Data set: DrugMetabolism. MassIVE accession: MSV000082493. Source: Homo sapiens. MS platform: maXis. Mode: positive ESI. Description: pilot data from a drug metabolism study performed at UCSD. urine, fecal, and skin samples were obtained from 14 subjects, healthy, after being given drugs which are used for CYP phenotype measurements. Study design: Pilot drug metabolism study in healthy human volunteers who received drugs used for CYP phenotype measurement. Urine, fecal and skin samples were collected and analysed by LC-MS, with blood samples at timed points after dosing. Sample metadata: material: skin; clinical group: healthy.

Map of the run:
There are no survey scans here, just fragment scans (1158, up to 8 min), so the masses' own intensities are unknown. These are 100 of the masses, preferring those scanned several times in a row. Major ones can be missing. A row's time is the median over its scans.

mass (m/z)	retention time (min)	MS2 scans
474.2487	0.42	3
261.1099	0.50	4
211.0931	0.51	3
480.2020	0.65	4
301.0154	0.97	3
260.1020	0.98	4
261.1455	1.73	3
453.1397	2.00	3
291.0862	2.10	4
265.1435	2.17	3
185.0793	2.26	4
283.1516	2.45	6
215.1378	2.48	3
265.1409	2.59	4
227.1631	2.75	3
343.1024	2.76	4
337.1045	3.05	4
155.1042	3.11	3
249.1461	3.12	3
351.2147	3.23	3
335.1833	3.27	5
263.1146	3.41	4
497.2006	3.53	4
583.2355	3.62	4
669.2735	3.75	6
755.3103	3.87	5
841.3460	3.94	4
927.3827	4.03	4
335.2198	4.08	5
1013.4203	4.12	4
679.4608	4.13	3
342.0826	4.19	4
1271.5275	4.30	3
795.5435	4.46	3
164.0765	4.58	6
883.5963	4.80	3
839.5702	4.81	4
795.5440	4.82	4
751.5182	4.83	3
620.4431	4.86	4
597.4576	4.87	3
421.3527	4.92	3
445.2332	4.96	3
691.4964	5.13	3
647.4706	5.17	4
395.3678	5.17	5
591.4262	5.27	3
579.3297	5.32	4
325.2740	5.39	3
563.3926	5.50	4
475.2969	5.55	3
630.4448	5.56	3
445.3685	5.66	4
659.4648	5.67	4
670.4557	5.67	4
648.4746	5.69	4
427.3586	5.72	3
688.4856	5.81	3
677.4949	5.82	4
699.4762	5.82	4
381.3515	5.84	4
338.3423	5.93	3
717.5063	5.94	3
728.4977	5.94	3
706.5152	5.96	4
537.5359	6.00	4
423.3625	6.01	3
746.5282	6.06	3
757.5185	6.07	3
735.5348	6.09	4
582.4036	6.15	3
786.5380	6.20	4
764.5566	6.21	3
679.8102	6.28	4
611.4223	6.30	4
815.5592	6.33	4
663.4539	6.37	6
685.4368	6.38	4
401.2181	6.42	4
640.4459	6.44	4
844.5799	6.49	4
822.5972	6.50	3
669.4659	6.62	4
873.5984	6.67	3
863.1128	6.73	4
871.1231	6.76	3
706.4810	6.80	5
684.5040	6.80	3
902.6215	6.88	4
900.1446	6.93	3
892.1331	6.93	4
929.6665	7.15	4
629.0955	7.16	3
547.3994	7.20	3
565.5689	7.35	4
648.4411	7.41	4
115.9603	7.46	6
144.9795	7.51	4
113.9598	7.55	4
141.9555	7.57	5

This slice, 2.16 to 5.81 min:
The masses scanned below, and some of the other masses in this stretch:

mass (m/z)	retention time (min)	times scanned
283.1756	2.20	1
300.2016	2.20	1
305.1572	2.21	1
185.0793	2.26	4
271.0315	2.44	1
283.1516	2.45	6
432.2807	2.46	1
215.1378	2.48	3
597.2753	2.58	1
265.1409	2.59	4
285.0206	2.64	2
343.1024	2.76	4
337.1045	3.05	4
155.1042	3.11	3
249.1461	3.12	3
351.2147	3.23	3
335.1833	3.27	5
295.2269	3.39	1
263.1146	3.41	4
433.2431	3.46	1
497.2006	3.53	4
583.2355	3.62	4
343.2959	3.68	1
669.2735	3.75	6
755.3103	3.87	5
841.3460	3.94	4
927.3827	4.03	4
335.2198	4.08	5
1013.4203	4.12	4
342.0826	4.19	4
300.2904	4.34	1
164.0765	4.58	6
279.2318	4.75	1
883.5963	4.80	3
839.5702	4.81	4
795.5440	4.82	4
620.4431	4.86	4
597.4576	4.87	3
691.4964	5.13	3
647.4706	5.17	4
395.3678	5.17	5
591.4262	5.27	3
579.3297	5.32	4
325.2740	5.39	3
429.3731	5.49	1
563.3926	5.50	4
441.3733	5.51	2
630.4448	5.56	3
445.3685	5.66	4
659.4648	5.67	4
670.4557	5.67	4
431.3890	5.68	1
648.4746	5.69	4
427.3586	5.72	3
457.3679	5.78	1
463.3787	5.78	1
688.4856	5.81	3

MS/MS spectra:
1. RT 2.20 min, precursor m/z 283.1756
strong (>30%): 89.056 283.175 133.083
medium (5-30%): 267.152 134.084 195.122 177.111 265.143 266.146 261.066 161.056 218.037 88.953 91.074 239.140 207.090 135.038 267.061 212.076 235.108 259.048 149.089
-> Peaks explained: 195.122 C8H19O5+, 177.111 C8H17O4+, 91.074 C4H11O2+. Tentative composition C12H27O7+. Much of the strong signal is not assigned to this ion.

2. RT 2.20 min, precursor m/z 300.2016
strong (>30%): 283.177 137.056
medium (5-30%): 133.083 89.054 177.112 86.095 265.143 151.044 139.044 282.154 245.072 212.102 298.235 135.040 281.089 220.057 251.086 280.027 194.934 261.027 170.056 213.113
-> Tentative composition C12H30NO7+. This ion alone may not settle the call.

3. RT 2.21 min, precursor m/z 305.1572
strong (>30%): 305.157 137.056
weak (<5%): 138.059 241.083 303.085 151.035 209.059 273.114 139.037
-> [M+Na]+ of C12H26O7; best candidate, uncertain: Hexaethylene glycol, OCCOCCOCCOCCOCCOCCO. This ion alone may not settle the call.

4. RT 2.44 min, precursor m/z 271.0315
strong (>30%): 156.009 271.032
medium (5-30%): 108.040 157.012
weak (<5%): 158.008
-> Level 2: sulfamethizole | C9H10N4O2S2 | [M+H]+ | c1(N)ccc(S(=O)(=O)Nc2nnc(C)s2)cc1

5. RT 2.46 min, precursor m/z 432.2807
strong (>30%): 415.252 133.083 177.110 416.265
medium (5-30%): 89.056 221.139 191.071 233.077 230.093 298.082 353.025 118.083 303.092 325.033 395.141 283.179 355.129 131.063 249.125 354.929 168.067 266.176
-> Ion formula C18H42NO10+; adduct and structure open. This ion alone may not settle the call.

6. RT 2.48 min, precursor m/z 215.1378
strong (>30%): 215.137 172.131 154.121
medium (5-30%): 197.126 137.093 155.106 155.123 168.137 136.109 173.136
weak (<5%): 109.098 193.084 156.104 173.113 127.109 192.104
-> Assigned ions: 197.126 C10H17N2O2+, 172.131 C9H18NO2+, 154.121 C9H16NO+, 137.093 C4H13N2O3+. C10H19N2O3+; most likely C10H18N2O3 as [M+H]+. No structure assigned.
Possible structures for C10H18N2O3 [M+H]+ (probability):
- Dethiobiotin, CC1NC(=O)NC1CCCCCC(=O)O: 38%
- 2-[1-[(carbamoylamino)methyl]cyclohexyl]acetic acid, NC(=O)NCC1(CC(=O)O)CCCCC1: 16%
- none of these: 46%

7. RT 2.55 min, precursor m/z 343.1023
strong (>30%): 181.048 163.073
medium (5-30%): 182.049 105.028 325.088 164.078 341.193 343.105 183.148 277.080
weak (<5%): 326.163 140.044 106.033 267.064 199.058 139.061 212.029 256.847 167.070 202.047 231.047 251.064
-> Assigned ions: 325.088 C15H17O8+, 199.058 C9H11O5+, 181.048 C9H9O4+, 163.073 C10H11O2+, 139.061 C4H11O5+. Ion formula C15H19O9+; adduct and structure open.

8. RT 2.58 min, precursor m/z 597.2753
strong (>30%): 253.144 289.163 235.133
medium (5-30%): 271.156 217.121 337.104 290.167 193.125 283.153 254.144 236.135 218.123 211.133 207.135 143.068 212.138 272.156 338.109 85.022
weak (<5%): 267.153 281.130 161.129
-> Assigned ions: 289.163 C14H25O6+, 253.144 C14H21O4+, 235.133 C14H19O3+, 217.121 C14H17O2+. C26H45O15+; most likely C26H44O15 as [M+H]+. No structure assigned.

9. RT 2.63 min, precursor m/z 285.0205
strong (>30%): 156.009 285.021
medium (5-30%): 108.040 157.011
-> Sulfachloropyridazine, Nc1ccc(S(=O)(=O)Nc2ccc(Cl)nn2)cc1; C10H9ClN4O2S, [M+H]+. No standard was run.
Possible structures for C10H9ClN4O2S [M+H]+ (probability):
- Sulfachloropyridazine, Nc1ccc(S(=O)(=O)Nc2ccc(Cl)nn2)cc1: 91%
- Sulfaclozine, Nc1ccc(S(=O)(=O)Nc2cncc(Cl)n2)cc1: 4%
- none of these: 5%

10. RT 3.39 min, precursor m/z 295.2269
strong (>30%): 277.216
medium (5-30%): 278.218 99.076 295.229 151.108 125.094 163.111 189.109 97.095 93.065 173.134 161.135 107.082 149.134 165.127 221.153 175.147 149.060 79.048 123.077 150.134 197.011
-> Fragment formulas: 277.216 C18H29O2+, 221.153 C14H21O2+, 165.127 C11H17O+, 163.111 C11H15O+, 149.134 C11H17+, 125.094 C8H13O+. Ion formula C18H31O3+; adduct and structure open.

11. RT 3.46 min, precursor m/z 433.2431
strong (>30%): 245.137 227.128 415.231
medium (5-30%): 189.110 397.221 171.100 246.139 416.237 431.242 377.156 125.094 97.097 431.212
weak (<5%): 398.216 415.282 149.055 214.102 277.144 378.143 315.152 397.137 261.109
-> Fragments: 415.231 C21H35O8+, 245.137 C12H21O5+, 227.128 C12H19O4+, 189.110 C9H17O4+. Tentative composition C21H37O9+.

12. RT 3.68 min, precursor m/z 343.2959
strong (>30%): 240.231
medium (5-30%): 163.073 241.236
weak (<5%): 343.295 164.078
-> Ion formula C19H39N2O3+; adduct and structure open.

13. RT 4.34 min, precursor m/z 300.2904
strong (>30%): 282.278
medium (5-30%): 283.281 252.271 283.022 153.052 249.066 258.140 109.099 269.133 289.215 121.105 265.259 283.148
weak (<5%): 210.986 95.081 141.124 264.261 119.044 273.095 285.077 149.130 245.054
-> Assigned product ions: 282.278 C18H36NO+, 109.099 C8H13+. Ion formula C18H38NO2+; adduct and structure open.

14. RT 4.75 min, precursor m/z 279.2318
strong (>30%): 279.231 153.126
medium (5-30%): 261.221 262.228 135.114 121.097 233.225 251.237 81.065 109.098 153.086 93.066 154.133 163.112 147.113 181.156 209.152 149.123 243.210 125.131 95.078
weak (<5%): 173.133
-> Peaks explained: 261.221 C18H29O+, 251.237 C17H31O+, 233.225 C17H29+, 181.156 C12H21O+, 163.112 C11H15O+, 153.126 C10H17O+. Ion formula C18H31O2+; adduct and structure open.

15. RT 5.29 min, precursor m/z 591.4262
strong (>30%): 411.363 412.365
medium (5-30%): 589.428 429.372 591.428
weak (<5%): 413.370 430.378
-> Assigned ions: 429.372 C29H49O2+, 411.363 C29H47O+. C35H59O7+; most likely C35H58O7 as [M+H]+. No structure assigned.
Possible structures for C35H58O7 [M+H]+ (probability):
- CCC(CCC(C)C1CCC2C3C(=O)C=C4CC(OC5OC(CO)C(O)C(O)C5O)CCC4(C)C3CCC12C)C(C)C: 47%
- none of these: 53%

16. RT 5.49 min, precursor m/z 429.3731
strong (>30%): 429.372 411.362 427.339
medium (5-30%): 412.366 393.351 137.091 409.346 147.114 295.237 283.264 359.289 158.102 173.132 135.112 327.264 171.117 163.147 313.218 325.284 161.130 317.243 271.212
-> Assigned product ions: 411.362 C29H47O+, 393.351 C29H45+. Ion formula C29H49O2+; adduct and structure open.

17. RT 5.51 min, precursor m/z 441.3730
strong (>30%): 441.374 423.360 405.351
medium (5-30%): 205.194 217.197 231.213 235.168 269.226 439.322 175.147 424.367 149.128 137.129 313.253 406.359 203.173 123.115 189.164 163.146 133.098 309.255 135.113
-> Peaks explained: 423.360 C30H47O+, 405.351 C30H45+, 235.168 C15H23O2+, 205.194 C15H25+. Ion formula C30H49O2+; adduct and structure open.

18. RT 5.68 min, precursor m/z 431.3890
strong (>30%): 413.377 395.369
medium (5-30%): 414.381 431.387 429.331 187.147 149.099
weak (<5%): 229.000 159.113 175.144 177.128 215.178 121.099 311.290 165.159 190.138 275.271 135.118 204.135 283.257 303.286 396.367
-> Fragment formulas: 413.377 C29H49O+, 395.369 C29H47+, 187.147 C14H19+. Ion formula C29H51O2+; adduct and structure open.

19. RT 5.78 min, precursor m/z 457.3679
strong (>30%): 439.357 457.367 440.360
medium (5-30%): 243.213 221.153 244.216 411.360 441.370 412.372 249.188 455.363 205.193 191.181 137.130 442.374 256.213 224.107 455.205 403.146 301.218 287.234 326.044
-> Fragment formulas: 439.357 C30H47O2+, 411.360 C29H47O+, 221.153 C14H21O2+. Ion formula C30H49O3+; adduct and structure open.

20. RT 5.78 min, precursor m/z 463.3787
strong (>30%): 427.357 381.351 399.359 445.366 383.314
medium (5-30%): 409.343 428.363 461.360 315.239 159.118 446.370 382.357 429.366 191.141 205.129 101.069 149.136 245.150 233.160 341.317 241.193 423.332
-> Assigned ions: 427.357 C29H47O2+, 381.351 C28H45+. Tentative composition C29H51O4+.

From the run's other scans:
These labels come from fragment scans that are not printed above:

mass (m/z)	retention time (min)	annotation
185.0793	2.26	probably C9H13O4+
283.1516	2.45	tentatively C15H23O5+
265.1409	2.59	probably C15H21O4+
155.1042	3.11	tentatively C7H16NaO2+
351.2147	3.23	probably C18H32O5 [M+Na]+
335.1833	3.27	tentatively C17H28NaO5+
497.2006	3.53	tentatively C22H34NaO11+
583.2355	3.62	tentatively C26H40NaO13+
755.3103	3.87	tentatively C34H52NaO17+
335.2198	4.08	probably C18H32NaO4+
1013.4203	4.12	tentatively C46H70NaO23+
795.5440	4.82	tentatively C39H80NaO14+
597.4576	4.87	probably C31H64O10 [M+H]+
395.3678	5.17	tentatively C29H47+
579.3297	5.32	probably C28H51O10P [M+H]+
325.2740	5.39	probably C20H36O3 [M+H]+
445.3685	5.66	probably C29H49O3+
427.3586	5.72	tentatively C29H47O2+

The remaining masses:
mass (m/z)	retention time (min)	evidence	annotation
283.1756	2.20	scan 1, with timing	probably [M+H]+ of the molecule that gives 305.1572 (tentatively Hexaethylene glycol), usually a lab contaminant
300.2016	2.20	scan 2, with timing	probably [M+NH4]+ of the molecule that gives 305.1572 (tentatively Hexaethylene glycol), usually a lab contaminant
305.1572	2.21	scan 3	tentatively Hexaethylene glycol, C12H26O7 [M+Na]+, usually a lab contaminant
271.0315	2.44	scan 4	putatively sulfamethizole, C9H10N4O2S2 [M+H]+, often an added standard
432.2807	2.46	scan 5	probably C18H42NO10+
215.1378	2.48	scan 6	probably C10H18N2O3 [M+H]+
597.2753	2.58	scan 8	probably C26H44O15 [M+H]+
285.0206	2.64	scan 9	Sulfachloropyridazine, C10H9ClN4O2S [M+H]+, often an added standard
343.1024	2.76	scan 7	C15H19O9+
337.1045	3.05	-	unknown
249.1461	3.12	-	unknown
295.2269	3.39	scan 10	C18H31O3+
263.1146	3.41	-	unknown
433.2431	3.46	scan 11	tentatively C21H37O9+
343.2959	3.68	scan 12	C19H39N2O3+
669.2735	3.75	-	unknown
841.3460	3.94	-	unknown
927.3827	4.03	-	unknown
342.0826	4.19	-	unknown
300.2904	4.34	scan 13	C18H38NO2+
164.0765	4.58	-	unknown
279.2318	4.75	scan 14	C18H31O2+
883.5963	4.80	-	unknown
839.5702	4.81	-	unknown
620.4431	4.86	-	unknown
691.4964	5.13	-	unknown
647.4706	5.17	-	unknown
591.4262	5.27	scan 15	probably C35H58O7 [M+H]+
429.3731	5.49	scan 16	C29H49O2+
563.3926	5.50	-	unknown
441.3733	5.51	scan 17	C30H49O2+
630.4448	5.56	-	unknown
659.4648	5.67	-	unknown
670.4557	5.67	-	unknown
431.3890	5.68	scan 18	C29H51O2+
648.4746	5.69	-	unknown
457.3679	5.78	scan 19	C30H49O3+
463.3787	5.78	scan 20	tentatively C29H51O4+
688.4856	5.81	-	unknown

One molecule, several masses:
- At 2.21 min, 3 masses probably come from one molecule, tentatively Hexaethylene glycol (C12H26O7), usually a lab contaminant: 305.1572 [M+Na]+, 283.1756 [M+H]+ and 300.2016 [M+NH4]+.